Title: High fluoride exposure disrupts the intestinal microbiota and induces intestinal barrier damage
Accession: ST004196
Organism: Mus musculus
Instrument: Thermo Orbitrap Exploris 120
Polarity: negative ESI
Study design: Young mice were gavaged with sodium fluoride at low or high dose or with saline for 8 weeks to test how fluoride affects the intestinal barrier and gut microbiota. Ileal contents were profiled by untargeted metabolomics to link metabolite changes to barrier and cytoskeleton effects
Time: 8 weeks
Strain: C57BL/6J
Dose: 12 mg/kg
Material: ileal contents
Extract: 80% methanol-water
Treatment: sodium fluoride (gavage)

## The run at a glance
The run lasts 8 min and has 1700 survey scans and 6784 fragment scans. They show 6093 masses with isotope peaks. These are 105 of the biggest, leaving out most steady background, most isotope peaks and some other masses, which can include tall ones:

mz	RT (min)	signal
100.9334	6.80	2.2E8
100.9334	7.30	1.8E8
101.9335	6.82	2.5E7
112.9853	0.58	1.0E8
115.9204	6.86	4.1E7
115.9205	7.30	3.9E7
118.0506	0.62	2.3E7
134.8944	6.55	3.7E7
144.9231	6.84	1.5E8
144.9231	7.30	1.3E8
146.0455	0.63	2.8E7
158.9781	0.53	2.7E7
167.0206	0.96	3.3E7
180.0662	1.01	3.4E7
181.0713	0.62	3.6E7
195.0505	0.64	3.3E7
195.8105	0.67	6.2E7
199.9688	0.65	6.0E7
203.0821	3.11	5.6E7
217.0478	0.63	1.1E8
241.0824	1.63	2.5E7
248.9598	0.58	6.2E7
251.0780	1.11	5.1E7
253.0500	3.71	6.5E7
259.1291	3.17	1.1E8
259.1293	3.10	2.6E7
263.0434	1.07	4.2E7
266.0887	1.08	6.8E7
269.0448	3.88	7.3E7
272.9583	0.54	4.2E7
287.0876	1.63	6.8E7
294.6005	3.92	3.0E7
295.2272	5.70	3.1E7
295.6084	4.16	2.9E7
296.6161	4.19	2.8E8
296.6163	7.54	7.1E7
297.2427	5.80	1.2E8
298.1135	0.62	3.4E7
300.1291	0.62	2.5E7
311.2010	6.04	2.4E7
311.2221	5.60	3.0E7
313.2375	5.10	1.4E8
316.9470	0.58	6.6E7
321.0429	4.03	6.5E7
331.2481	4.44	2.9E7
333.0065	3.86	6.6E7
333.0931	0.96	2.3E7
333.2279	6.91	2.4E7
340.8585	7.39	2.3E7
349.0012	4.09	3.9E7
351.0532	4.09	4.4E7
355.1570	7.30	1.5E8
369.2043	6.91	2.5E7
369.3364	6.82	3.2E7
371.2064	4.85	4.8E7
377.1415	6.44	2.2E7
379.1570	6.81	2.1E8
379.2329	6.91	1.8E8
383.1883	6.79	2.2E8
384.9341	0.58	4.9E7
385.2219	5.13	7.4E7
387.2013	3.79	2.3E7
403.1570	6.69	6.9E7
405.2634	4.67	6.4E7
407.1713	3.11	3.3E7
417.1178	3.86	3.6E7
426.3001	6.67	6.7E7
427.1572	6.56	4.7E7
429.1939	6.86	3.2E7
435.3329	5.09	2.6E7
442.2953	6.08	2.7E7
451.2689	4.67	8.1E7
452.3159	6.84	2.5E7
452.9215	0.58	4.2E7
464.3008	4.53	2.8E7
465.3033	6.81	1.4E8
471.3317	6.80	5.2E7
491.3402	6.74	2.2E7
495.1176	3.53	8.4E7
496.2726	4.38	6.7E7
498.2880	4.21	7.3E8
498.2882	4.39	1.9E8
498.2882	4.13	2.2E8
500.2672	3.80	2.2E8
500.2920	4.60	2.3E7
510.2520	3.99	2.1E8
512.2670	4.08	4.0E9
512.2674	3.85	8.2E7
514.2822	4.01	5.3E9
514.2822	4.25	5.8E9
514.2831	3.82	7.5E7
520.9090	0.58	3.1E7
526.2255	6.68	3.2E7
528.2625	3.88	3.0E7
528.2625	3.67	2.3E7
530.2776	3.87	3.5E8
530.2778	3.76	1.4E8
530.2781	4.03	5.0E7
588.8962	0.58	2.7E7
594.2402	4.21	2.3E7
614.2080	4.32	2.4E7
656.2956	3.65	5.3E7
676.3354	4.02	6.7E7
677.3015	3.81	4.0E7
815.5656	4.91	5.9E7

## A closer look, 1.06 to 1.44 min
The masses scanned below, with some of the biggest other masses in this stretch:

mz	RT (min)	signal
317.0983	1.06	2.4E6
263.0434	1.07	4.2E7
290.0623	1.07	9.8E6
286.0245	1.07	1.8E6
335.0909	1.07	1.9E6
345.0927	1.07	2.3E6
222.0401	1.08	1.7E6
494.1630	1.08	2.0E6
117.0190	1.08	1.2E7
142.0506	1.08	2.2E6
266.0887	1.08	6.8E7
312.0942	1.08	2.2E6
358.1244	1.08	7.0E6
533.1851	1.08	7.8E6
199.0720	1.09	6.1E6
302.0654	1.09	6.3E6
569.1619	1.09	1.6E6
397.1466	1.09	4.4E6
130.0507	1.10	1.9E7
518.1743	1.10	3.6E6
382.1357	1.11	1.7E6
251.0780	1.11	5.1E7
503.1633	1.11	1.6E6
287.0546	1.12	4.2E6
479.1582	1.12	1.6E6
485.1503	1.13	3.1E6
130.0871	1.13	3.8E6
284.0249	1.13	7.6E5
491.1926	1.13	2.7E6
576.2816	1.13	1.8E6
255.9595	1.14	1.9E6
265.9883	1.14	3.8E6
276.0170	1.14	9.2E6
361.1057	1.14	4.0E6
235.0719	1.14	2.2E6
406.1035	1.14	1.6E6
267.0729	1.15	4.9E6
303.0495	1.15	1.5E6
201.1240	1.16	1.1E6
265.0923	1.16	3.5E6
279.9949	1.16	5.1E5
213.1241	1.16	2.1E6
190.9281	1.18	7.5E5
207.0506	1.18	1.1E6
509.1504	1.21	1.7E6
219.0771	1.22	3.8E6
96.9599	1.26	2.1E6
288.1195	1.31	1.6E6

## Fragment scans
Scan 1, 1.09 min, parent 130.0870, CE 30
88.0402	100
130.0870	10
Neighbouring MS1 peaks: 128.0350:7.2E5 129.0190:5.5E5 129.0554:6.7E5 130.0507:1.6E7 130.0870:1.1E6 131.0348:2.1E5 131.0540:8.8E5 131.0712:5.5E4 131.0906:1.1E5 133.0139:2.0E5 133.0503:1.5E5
Neutral losses: C3H6 to 88.0402. Ion C6H12NO2-, likely [M-H]- of C6H13NO2; structure open. This scan alone may not settle the call. (p = 0.83) The spectrum may be mixed.

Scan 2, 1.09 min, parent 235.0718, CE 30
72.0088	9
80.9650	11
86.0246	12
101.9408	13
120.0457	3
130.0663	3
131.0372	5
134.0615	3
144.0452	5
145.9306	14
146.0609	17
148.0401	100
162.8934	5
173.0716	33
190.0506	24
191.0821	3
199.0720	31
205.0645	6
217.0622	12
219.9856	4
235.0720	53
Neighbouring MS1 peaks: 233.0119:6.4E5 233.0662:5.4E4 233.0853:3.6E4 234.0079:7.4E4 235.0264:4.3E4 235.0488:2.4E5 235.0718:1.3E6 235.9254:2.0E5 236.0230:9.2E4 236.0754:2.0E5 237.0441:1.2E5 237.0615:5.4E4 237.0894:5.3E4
Fragments: 173.0716 C10H9N2O-, 148.0401 C8H6NO2-. Ion C11H11N2O4-, likely [M-H]- of C11H12N2O4; structure open. (p = 0.98).
Candidates for C11H12N2O4 [M-H]-, with the chance of each: Formylkynurenine, NC(CC(=O)c1ccccc1NC=O)C(=O)O (0.35); 3-(3-hydroxy-2-oxo-2,3-dihydro-1H-indol-3-yl)-alanine, NC(CC1(O)C(=O)Nc2ccccc21)C(=O)O (0.24); 2-amino-3-(1-hydroxy-2-oxo-3H-indol-3-yl)propanoic acid, NC(CC1C(=O)N(O)c2ccccc21)C(=O)O (0.10); O=C(O)C1CC2(O)c3ccccc3NC2(O)N1 (0.09); O=C(O)C1CC2c3ccccc3N(O)C2(O)N1 (0.08); other (0.14)

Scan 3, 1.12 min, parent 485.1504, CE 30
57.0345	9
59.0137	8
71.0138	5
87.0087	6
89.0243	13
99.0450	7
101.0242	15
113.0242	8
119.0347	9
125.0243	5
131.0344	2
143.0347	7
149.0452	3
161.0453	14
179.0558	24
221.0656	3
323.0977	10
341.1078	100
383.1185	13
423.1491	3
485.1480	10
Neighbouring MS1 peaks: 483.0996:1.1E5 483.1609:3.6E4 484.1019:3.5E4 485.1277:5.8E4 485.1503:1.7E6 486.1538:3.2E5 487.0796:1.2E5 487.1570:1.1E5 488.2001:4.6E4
Fragments: 341.1078 C12H21O11-, 179.0558 C6H11O6-, 161.0453 C6H9O5-, 101.0242 C4H5O3-. Composition C18H29O15-; not identified further. (p = 1.00)

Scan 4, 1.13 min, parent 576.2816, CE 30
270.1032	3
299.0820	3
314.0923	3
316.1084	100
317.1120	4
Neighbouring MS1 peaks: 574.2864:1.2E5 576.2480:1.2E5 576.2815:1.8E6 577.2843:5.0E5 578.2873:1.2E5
No formula scored well. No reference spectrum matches.

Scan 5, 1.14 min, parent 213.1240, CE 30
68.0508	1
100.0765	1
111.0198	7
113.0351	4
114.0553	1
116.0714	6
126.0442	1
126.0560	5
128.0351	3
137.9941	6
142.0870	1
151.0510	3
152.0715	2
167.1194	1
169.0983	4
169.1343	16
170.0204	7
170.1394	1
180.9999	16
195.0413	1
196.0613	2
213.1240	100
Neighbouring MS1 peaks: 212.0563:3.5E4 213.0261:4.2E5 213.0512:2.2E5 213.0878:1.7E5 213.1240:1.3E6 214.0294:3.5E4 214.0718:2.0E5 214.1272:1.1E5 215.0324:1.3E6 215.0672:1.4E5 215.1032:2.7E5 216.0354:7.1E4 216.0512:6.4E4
Composition C10H17N2O3-; not identified further. (p = 1.00)

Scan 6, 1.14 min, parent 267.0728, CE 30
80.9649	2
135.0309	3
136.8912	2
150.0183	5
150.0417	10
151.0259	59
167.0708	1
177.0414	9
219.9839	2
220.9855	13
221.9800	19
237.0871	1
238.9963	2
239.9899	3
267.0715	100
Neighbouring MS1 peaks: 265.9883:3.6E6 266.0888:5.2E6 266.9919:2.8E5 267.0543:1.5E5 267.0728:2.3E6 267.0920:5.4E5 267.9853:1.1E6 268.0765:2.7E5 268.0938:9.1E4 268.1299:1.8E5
Peaks explained: 177.0414 C7H5N4O2-, 151.0259 C5H3N4O2-. Ion C10H11N4O5-, likely [M-H]- of C10H12N4O5; structure open. (p = 0.98). Likely class: Purine nucleosides.
Candidates for C10H12N4O5 [M-H]-, with the chance of each: O=c1[nH]c2ncn(C3CC(O)C(CO)O3)c(=O)c2[nH]1 (0.13); O=c1[nH]c(=O)c2ncn(C3CC(O)C(CO)O3)c2[nH]1 (0.09); O=c1[nH]c2cn(C3CC(O)C(CO)O3)c(=O)nc2[nH]1 (0.05); xanthosine, O=c1nc(O)c2c(ncn2C2CC(O)C(CO)O2)[nH]1 (0.04); O=c1[nH]cnc2c1[nH]c(=O)n2C1CC(O)C(CO)O1 (0.04); other (0.65)

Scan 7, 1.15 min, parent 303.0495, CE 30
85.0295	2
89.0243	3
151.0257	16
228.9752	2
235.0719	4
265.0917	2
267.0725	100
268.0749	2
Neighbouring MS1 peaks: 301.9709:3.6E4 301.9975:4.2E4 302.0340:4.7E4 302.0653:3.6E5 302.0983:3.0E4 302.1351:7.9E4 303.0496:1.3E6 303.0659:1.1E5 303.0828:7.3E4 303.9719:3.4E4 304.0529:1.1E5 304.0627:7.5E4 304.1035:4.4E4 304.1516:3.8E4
Comes out with scan 6, and the two masses fit one molecule, C10H12N4O5, as [M-H]- there and [M+Cl]- here. That would make the ion C10H12ClN4O5-.
Candidates for C10H12N4O5 [M+Cl]-, with the chance of each: O=c1[nH]c(=O)c2ncn(C3CC(O)C(CO)O3)c2[nH]1 (0.18); O=c1[nH]c(=O)n(C2CC(O)C(CO)O2)c2nc[nH]c12 (0.09); xanthosine, O=c1nc(O)c2c(ncn2C2CC(O)C(CO)O2)[nH]1 (0.06); O=c1c2ncn(C3CC(O)C(CO)O3)c2ncn1O (0.04); O=c1[nH]c2ncn(C3CC(O)C(CO)O3)c(=O)c2[nH]1 (0.04); other (0.59)

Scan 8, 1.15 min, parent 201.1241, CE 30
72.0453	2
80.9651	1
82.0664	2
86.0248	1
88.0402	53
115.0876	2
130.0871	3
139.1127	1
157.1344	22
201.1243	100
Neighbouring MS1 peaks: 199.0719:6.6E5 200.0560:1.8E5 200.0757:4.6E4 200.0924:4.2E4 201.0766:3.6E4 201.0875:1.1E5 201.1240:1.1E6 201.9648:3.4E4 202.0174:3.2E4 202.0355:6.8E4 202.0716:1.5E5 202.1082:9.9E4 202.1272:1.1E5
Neutral losses: CO2 to 157.1344. Peaks explained: 157.1344 C8H17N2O-, 130.0871 C6H12NO2-, 88.0402 C3H6NO2-. Likely Ala-Leu, CC(C)CC(NC(=O)C(C)N)C(=O)O or a close isomer (C9H18N2O3, [M-H]-). (p = 0.77) Likely class: Carboxylic acids and derivatives.

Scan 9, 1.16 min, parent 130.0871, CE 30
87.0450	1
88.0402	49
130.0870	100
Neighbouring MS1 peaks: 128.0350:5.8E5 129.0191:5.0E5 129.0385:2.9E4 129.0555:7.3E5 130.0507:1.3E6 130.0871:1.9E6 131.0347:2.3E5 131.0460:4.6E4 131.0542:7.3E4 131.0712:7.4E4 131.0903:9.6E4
Composition C6H12NO2-; not identified further. (p = 1.00) Likely class: Carboxylic acids and derivatives.

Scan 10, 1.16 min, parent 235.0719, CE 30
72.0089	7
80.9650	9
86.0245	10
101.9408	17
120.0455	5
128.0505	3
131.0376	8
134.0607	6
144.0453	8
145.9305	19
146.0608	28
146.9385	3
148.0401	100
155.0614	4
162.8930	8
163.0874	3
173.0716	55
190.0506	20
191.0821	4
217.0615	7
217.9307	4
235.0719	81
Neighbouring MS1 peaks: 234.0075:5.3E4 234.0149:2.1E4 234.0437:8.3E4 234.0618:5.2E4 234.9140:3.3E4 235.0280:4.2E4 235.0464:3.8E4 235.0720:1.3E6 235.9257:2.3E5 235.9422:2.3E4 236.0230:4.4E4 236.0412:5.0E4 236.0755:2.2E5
Fragments: 190.0506 C10H8NO3-, 173.0716 C10H9N2O-, 148.0401 C8H6NO2-, 146.0608 C9H8NO-. Ion C11H11N2O4-, likely [M-H]- of C11H12N2O4; structure open. (p = 1.00).
Candidates for C11H12N2O4 [M-H]-, with the chance of each: Formylkynurenine, NC(CC(=O)c1ccccc1NC=O)C(=O)O (0.36); 3-(3-hydroxy-2-oxo-2,3-dihydro-1H-indol-3-yl)-alanine, NC(CC1(O)C(=O)Nc2ccccc21)C(=O)O (0.24); 2-amino-3-(1-hydroxy-2-oxo-3H-indol-3-yl)propanoic acid, NC(CC1C(=O)N(O)c2ccccc21)C(=O)O (0.10); O=C(O)C1CC2(O)c3ccccc3NC2(O)N1 (0.09); O=C(O)C1CC2c3ccccc3N(O)C2(O)N1 (0.08); other (0.13)

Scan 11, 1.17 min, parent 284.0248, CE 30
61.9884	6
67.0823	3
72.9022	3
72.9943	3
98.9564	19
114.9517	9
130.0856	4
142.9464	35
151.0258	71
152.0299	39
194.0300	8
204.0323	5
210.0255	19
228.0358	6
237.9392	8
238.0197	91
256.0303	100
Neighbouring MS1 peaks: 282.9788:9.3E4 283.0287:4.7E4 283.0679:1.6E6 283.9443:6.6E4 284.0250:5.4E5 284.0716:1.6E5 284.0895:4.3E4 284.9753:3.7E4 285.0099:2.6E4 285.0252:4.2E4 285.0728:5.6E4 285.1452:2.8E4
Neutral losses: CO to 256.0303, CH2O2 to 238.0197, C2H2O3 to 210.0255. No formula scored well. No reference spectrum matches.

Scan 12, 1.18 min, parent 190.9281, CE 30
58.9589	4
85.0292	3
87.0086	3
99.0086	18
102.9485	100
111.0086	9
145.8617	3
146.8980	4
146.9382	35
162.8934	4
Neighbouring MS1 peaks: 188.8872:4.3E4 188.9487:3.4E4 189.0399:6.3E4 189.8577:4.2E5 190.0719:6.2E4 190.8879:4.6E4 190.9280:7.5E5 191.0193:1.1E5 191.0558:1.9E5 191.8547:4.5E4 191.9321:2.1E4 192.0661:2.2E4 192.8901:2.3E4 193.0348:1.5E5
Likely inorganic or metal-containing ion. (p = 0.80)

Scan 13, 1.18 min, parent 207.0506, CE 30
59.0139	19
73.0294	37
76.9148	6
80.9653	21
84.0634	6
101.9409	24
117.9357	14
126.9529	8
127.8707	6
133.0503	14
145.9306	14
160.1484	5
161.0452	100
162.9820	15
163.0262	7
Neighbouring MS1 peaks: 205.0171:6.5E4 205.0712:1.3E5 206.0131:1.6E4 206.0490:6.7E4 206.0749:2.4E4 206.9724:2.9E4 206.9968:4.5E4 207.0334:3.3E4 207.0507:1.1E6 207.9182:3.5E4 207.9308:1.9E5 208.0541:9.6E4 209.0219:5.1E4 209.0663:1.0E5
Neutral losses: CH2O2 to 161.0452, C2H2O3 to 133.0503. Composition C7H11O7-; not identified further. This scan alone may not settle the call. (p = 0.97)

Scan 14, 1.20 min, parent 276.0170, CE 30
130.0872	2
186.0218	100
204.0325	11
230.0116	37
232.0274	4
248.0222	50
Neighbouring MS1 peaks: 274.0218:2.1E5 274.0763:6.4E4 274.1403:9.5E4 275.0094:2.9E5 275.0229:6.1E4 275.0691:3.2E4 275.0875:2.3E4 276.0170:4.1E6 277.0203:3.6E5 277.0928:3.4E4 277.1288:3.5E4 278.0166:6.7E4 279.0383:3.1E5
Neutral losses: CO to 248.0222, CH2O2 to 230.0116. Fragments: 248.0222 C8H10NO6S-, 230.0116 C8H8NO5S-, 204.0325 C7H10NO4S-, 186.0218 C7H8NO3S-. Ion formula probably C9H10NO7S-. (p = 0.67)

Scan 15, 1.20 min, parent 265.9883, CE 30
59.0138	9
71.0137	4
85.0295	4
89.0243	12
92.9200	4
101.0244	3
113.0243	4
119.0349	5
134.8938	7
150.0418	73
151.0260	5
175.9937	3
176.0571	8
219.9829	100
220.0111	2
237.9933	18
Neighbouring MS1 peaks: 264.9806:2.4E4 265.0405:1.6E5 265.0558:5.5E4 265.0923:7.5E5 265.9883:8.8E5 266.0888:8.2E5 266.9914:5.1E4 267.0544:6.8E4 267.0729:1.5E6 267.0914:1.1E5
Neutral losses: CH2O2 to 219.9829. No formula scored well. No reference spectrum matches. The spectrum may be mixed.

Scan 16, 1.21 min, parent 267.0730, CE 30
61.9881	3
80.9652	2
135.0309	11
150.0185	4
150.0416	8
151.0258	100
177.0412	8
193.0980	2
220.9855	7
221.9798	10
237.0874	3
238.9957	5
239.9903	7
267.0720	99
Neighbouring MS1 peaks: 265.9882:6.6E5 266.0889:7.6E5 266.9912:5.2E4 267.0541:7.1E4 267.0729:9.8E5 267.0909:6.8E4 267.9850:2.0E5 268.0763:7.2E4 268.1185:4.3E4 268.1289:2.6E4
Ion C10H11N4O5-, likely [M-H]- of C10H12N4O5; structure open. (p = 0.94). Likely class: Purine nucleosides.
Candidates for C10H12N4O5 [M-H]-, with the chance of each: O=c1[nH]c(=O)c2ncn(C3CC(O)C(CO)O3)c2[nH]1 (0.13); xanthosine, O=c1nc(O)c2c(ncn2C2CC(O)C(CO)O2)[nH]1 (0.11); O=c1[nH]c2ncn(C3CC(O)C(CO)O3)c(=O)c2[nH]1 (0.04); other (0.72)

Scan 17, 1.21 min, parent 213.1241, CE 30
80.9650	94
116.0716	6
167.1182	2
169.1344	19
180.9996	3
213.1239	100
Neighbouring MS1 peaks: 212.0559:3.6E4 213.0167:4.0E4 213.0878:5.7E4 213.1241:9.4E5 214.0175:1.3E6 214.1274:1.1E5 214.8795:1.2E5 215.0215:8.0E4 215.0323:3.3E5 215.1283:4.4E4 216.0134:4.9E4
Neutral losses: CO2 to 169.1344. Peaks explained: 169.1344 C9H17N2O-, 116.0716 C5H10NO2-. Composition C10H17N2O3-; not identified further.

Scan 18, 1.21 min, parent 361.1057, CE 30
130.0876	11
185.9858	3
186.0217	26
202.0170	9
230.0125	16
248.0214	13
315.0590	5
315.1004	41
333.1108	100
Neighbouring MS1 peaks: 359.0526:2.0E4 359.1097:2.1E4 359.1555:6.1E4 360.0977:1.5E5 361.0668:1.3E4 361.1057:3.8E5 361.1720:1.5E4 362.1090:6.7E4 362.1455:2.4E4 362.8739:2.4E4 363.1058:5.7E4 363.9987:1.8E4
Neutral losses: CO to 333.1108, CH2O2 to 315.1004. Tentative formulas, best first: C14H21N2O7S-, score 0.14. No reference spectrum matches.

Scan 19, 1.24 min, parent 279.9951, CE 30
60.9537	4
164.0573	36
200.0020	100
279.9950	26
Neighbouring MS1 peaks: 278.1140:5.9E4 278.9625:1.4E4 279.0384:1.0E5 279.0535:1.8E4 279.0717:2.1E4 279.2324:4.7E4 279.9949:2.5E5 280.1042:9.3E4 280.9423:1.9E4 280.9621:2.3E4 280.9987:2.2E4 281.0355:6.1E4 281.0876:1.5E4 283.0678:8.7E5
Ion C8H10NO6S2-, likely [M-H]- of C8H11NO6S2; structure open. This scan alone may not settle the call. (p = 0.93)

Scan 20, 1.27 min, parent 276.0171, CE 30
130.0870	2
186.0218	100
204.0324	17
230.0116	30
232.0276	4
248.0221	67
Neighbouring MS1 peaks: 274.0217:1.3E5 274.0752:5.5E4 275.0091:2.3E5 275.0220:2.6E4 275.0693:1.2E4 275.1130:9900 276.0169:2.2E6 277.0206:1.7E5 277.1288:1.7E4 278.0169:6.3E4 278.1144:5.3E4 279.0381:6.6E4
Neutral losses: CO to 248.0221, CH2O2 to 230.0116. Assigned ions: 248.0221 C8H10NO6S-, 230.0116 C8H8NO5S-, 204.0324 C7H10NO4S-, 186.0218 C7H8NO3S-. Ion formula probably C9H10NO7S-. (p = 0.67)

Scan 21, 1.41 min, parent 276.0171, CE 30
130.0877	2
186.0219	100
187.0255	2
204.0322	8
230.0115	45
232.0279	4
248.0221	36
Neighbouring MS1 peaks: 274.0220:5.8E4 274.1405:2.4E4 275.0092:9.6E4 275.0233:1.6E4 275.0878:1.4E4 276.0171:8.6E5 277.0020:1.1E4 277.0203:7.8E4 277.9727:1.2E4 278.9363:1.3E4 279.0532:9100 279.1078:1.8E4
Neutral losses: CO to 248.0221, CH2O2 to 230.0115. Assigned product ions: 230.0115 C8H8NO5S-, 186.0219 C7H8NO3S-. Ion formula probably C9H10NO7S-. (p = 0.67)

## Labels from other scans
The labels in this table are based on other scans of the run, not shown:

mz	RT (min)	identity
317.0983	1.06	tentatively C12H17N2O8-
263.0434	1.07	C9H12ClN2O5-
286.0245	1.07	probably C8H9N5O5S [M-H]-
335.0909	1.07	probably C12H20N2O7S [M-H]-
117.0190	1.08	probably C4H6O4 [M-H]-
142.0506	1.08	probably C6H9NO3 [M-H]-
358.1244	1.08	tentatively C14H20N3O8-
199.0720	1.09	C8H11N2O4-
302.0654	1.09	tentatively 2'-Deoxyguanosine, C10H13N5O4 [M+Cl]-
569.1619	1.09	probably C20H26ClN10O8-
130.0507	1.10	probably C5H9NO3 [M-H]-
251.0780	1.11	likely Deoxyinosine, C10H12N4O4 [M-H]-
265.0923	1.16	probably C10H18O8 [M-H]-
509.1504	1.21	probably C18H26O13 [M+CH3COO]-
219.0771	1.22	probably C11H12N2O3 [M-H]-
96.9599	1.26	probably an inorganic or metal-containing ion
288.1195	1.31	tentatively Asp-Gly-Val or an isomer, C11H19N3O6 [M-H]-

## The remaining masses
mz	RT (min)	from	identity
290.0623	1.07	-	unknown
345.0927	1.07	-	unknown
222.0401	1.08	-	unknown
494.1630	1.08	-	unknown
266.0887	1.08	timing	probably [M-H]- of the molecule that gives 302.0654 (tentatively 2'-Deoxyguanosine)
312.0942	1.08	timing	probably [M+HCOO]- of the molecule that gives 302.0654 (tentatively 2'-Deoxyguanosine)
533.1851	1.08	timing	probably [2M-H]- of the molecule that gives 302.0654 (tentatively 2'-Deoxyguanosine)
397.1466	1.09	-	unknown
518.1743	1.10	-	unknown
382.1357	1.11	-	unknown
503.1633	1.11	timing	probably [2M-H]- of the molecule that gives 251.0780 (likely Deoxyinosine)
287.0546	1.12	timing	probably [M+Cl]- of the molecule that gives 251.0780 (likely Deoxyinosine)
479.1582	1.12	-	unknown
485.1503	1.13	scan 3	C18H29O15-
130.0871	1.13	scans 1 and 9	probably C6H13NO2 [M-H]- (the spectrum may be mixed)
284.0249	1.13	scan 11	unknown
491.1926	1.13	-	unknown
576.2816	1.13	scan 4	unknown
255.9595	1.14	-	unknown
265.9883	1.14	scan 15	unknown
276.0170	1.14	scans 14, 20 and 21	tentatively C9H10NO7S-
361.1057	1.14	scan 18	unknown
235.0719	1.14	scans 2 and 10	probably C11H12N2O4 [M-H]-
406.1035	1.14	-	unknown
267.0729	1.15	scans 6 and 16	probably C10H12N4O5 [M-H]-
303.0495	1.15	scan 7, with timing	probably [M+Cl]- of the molecule that gives 267.0729 (C10H12N4O5)
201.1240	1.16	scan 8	likely Ala-Leu or an isomer, C9H18N2O3 [M-H]-
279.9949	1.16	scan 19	probably C8H11NO6S2 [M-H]-
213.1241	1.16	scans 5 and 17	C10H17N2O3-
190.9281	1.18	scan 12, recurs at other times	probably an inorganic or metal-containing ion (perhaps background, or a peak's tail)
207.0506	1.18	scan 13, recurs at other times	probably C7H11O7- (perhaps background, or a peak's tail)

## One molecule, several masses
- At 1.09 min, 4 masses probably come from one molecule, tentatively 2'-Deoxyguanosine (C10H13N5O4): 302.0654 [M+Cl]-, 266.0887 [M-H]-, 312.0942 [M+HCOO]- and 533.1851 [2M-H]-.
- At 1.11 min, 3 masses probably come from one molecule, likely Deoxyinosine (C10H12N4O4): 251.0780 [M-H]-, 287.0546 [M+Cl]- and 503.1633 [2M-H]-.
- At 1.15 min, 2 masses probably come from one molecule, C10H12N4O5: 267.0729 [M-H]- and 303.0495 [M+Cl]-.